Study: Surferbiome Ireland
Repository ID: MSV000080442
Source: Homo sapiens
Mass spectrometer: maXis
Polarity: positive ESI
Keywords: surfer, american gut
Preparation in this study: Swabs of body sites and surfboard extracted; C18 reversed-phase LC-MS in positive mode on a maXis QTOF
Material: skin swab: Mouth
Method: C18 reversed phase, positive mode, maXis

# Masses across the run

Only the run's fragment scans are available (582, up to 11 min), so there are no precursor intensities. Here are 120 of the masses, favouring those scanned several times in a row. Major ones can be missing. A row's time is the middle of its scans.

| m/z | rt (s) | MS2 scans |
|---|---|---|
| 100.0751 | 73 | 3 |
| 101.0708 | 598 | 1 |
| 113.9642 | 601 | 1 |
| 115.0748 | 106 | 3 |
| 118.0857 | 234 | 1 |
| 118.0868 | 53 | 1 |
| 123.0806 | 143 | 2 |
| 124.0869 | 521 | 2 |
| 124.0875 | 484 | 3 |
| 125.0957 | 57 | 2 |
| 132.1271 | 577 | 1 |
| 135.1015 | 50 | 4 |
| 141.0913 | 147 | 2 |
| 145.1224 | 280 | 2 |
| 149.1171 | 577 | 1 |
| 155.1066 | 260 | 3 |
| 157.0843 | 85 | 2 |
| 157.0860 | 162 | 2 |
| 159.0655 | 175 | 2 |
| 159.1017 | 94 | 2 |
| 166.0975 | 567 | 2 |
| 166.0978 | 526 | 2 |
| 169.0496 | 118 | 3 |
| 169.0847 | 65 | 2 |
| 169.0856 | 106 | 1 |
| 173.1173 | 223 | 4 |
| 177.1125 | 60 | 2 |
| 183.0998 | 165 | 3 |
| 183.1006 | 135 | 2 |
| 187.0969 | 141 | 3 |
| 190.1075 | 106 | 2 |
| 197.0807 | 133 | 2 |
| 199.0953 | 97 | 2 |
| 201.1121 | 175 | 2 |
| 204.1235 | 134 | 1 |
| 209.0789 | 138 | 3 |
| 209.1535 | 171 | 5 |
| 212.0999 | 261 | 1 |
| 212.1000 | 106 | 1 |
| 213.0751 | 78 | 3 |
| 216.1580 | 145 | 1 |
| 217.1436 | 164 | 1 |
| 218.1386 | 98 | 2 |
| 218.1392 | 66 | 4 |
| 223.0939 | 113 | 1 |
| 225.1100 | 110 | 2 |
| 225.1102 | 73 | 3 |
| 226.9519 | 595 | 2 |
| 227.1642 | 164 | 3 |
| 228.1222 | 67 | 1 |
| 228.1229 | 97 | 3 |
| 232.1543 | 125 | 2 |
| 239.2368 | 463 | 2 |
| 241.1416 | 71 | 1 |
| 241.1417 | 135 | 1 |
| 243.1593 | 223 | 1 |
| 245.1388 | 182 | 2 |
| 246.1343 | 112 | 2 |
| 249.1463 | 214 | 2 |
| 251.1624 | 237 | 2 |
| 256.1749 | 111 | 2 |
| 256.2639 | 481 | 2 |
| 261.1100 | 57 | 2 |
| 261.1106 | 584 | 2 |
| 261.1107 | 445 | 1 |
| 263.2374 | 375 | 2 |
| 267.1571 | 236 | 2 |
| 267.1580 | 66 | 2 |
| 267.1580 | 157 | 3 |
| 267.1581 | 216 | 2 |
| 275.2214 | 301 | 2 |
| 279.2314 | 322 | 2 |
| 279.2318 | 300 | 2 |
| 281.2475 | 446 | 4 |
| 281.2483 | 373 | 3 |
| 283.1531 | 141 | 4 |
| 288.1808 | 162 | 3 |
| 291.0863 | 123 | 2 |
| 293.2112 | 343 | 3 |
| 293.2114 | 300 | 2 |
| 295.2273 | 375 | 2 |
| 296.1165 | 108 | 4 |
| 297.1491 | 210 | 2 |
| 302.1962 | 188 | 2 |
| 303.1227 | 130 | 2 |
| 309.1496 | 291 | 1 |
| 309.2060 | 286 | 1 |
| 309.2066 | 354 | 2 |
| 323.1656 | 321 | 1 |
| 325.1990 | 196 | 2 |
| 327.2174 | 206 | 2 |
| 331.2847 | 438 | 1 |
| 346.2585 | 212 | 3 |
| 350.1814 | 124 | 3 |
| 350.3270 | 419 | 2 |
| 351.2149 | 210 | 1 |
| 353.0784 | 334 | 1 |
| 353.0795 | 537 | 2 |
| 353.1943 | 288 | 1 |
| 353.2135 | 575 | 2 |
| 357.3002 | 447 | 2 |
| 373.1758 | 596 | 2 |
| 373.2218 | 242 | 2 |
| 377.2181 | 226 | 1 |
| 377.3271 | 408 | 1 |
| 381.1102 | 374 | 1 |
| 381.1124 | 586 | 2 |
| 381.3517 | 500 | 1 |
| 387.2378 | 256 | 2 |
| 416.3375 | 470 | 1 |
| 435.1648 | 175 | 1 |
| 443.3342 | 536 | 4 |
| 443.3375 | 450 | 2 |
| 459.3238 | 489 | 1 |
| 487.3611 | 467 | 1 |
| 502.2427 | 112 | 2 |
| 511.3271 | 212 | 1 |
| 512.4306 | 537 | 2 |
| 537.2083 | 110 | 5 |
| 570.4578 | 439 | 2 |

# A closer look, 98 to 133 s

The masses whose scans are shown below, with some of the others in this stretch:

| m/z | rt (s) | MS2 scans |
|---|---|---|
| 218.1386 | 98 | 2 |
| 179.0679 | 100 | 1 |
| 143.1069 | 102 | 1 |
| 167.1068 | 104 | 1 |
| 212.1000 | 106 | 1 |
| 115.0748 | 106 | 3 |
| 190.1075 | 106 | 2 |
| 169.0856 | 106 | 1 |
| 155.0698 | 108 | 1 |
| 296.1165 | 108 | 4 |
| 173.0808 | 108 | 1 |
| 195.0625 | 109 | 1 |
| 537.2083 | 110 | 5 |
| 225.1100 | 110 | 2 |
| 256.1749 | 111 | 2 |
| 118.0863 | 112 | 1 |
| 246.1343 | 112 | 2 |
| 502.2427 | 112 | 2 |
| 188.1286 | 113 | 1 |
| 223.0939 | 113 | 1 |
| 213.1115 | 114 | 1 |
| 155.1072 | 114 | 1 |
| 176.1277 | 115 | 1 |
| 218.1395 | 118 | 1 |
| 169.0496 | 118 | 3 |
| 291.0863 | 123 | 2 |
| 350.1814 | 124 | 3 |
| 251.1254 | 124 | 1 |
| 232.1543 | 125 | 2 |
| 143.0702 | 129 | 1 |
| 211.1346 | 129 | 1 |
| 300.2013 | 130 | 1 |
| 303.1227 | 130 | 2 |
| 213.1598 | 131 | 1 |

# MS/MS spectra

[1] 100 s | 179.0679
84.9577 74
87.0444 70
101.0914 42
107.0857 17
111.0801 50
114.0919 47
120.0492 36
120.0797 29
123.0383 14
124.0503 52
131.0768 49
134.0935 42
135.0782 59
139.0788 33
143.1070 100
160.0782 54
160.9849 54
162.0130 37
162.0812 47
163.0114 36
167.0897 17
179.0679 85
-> Mass differences fit CO2 to 135.0782. Small ions: 124.0503 C5H6N3O+, 107.0857 C8H11+, 87.0444 C4H7O2+. Formula: undetermined. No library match.

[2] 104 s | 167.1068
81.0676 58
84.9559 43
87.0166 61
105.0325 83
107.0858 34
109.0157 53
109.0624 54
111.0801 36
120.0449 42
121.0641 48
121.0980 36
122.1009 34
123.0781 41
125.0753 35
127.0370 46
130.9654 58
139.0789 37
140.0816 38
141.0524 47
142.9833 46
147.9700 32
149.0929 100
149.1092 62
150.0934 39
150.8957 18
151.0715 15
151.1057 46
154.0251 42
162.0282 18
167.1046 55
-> Likely formula C10H14O2 ([M+H]+, ion C10H15O2+). Some main peaks are unassigned, so the spectrum may be mixed.

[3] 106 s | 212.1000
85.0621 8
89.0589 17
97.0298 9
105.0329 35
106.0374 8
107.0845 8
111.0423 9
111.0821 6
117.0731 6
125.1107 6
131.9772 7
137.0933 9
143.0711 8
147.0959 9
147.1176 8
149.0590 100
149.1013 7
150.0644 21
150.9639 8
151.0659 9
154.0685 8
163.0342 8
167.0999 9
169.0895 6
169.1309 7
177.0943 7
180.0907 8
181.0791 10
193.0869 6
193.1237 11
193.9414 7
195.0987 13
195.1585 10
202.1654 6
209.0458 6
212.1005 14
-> Small ions: 143.0711 C7H11O3+, 89.0589 C4H9O2+. Formula: undetermined. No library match.

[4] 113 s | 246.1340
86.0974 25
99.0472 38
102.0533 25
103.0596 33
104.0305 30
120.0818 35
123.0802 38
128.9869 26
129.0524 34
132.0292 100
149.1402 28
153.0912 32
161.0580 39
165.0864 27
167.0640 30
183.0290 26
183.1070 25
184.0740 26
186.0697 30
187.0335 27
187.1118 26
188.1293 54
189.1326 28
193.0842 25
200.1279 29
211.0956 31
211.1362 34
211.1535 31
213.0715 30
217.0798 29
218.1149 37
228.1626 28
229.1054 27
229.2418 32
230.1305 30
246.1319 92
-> Best ion formula, uncertain: C11H20NO5+.

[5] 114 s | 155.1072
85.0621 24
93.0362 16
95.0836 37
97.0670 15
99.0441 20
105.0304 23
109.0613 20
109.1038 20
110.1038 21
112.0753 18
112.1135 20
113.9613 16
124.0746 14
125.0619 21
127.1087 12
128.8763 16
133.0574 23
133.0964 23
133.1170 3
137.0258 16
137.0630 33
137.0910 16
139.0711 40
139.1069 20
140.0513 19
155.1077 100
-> Best ion formula, uncertain: C9H15O2+. Some main peaks are unassigned, so the spectrum may be mixed.

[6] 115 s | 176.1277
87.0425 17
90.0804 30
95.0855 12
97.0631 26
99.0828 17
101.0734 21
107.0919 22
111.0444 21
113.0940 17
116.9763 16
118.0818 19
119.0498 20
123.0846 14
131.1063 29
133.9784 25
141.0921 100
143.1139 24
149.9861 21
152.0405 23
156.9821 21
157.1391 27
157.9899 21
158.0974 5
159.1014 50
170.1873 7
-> Best ion formula, uncertain: C8H18NO3+. Some main peaks are unassigned, so the spectrum may be mixed.

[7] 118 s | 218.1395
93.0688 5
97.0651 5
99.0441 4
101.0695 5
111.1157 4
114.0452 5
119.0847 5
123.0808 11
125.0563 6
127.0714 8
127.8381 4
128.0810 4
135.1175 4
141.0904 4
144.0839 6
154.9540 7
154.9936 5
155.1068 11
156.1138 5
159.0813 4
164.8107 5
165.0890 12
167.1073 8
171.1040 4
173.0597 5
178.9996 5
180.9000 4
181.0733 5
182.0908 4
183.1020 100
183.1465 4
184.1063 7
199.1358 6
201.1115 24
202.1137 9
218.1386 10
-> The ion is C10H20NO4+. A better scan would help confirm this.
Peaks:
- 97.0651: C6H9O+ (C4H11NO3 lost)
- 99.0441: C5H7O2+ (C5H13NO2 lost)
- 119.0847: C9H11+
- 123.0808: C8H11O+
- 141.0904: C8H13O2+ (C2H7NO2 lost)
- 155.1068: C9H15O2+ (CH5NO2 lost)
- 183.1020: C10H15O3+ (H2O + NH3 lost)
- 201.1115: C10H17O4+ (NH3 lost)
- 218.1386: precursor

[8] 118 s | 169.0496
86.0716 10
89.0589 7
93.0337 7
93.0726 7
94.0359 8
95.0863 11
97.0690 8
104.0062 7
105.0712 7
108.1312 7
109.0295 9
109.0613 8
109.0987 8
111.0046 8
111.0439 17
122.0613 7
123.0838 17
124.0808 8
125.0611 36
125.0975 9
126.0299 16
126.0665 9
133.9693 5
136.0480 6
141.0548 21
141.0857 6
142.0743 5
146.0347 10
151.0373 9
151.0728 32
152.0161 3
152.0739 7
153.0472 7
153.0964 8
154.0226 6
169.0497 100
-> The ion is C8H9O4+.

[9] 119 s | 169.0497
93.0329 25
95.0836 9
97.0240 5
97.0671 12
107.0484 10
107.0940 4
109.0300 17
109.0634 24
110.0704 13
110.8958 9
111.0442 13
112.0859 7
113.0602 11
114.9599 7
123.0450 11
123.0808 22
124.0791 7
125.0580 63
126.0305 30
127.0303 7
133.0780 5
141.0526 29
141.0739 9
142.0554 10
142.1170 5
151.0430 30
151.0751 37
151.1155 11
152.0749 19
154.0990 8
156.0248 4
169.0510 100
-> Likely formula C8H8O4 ([M+H]+, ion C8H9O4+).

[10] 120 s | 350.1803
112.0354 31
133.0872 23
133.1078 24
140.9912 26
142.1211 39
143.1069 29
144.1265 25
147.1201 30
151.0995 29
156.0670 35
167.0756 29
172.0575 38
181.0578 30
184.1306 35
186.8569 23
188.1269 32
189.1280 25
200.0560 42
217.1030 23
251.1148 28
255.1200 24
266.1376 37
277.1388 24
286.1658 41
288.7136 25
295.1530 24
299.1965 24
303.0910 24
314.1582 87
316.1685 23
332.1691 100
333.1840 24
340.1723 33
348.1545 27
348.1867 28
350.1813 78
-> Mass differences fit H2O to 332.1691, 2 H2O to 314.1582, C6H10O5 to 188.1269. Small ions: 143.1069 C8H15O2+. Formula: undetermined. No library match.

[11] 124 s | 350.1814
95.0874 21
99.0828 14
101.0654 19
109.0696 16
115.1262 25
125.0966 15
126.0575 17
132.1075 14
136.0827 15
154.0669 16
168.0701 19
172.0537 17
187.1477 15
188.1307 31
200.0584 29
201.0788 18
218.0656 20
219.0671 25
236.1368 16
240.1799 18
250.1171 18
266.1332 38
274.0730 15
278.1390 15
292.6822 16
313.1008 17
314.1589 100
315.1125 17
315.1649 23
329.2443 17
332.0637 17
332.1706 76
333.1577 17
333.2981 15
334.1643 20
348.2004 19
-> Mass differences fit H2O to 332.1706, 2 H2O to 314.1589. Small ions: 125.0966 C8H13O+. Formula: undetermined. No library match.

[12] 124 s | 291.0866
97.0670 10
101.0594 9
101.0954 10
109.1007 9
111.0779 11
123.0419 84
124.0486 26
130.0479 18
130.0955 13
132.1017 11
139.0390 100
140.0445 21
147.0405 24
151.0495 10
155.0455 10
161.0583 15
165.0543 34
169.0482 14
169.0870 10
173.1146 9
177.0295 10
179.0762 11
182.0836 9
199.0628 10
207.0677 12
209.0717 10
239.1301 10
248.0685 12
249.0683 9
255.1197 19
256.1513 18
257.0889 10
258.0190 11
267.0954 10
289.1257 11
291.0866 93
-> The ion is C15H15O6+.

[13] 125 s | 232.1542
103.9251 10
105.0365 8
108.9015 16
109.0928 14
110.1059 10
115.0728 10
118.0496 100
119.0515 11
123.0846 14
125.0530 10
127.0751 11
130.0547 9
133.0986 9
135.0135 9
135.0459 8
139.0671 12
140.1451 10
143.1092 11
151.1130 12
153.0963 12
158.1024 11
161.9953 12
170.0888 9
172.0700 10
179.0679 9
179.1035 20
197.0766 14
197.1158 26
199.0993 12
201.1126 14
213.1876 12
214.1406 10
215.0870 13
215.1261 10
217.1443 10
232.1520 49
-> Best ion formula, uncertain: C11H22NO4+.

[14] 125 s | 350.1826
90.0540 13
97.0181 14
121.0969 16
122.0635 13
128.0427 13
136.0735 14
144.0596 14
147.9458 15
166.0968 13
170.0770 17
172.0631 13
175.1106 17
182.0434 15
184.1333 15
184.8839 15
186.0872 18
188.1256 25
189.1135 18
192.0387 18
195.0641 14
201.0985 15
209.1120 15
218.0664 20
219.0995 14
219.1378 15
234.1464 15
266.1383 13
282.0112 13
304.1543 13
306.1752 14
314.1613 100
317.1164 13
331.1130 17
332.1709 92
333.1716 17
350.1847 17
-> Mass differences fit H2O to 332.1709, 2 H2O to 314.1613. Small ions: 166.0968 C8H12N3O+, 121.0969 C4H13N2O2+, 90.0540 C3H8NO2+. Tentative formulas, best first: C16H24N5O4+ 0.28. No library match.

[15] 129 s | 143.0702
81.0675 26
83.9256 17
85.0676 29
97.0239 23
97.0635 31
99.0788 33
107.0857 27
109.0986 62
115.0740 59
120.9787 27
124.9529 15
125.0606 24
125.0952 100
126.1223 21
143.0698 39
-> Best ion formula, uncertain: C7H11O3+.

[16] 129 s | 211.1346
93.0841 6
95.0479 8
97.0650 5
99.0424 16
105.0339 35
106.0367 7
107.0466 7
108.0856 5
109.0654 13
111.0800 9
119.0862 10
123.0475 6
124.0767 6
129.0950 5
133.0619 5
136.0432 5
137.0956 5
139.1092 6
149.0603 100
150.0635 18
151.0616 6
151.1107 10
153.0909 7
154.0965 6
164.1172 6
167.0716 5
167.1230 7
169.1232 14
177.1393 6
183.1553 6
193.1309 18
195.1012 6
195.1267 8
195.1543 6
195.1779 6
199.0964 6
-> Likely formula C12H18O3 ([M+H]+, ion C12H19O3+). A better scan would help confirm this.
Peaks:
- 97.0650: C6H9O+ (C6H10O2 lost)
- 105.0339: C7H5O+
- 109.0654: C7H9O+ (C5H10O2 lost)
- 111.0800: C7H11O+ (C5H8O2 lost)
- 119.0862: C9H11+ (C3H8O3 lost)
- 137.0956: C9H13O+ (C3H6O2 lost)
- 149.0603: C9H9O2+
- 151.1107: C10H15O+ (C2H4O2 lost)
- 153.0909: C9H13O2+ (C3H6O lost)
- 169.1232: C10H17O2+ (C2H2O lost)
- 195.1012: C11H15O3+ (CH4 lost)

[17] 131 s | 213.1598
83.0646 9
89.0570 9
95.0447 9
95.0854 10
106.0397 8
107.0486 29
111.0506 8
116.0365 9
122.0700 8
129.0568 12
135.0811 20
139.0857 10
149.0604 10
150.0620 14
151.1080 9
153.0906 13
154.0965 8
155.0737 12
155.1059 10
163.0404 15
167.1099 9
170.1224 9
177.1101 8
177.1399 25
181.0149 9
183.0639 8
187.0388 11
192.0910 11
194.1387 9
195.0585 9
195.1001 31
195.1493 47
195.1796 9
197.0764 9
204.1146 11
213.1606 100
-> Best ion formula, uncertain: C11H21N2O2+.

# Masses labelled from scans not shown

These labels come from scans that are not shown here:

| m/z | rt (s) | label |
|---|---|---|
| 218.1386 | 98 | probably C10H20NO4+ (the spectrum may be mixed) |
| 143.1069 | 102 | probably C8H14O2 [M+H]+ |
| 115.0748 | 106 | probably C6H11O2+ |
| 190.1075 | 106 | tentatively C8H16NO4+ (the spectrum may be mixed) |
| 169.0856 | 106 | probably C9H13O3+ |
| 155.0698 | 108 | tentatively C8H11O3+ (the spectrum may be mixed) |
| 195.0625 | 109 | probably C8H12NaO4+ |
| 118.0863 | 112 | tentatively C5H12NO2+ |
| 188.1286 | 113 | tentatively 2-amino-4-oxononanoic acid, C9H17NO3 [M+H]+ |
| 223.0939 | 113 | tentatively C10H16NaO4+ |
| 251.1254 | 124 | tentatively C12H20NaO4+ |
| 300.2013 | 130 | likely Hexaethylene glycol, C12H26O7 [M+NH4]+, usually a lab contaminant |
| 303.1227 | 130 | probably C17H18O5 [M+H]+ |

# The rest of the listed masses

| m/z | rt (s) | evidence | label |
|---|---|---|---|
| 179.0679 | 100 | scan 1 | unknown |
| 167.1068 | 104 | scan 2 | probably C10H14O2 [M+H]+ (the spectrum may be mixed) |
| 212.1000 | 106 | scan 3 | unknown |
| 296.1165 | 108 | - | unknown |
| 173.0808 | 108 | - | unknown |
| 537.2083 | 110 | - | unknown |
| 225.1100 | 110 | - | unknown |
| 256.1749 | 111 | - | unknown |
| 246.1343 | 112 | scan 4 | tentatively C11H20NO5+ |
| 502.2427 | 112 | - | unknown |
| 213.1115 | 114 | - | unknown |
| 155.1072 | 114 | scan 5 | tentatively C9H15O2+ (the spectrum may be mixed) |
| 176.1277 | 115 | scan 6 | tentatively C8H18NO3+ (the spectrum may be mixed) |
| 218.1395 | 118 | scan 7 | probably C10H20NO4+ |
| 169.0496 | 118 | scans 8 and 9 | probably C8H8O4 [M+H]+ |
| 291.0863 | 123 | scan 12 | probably C15H15O6+ |
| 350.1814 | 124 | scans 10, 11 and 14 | unknown |
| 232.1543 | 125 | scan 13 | tentatively C11H22NO4+ |
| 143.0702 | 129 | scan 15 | tentatively C7H11O3+ |
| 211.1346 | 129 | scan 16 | probably C12H18O3 [M+H]+ |
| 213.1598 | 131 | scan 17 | tentatively C11H21N2O2+ |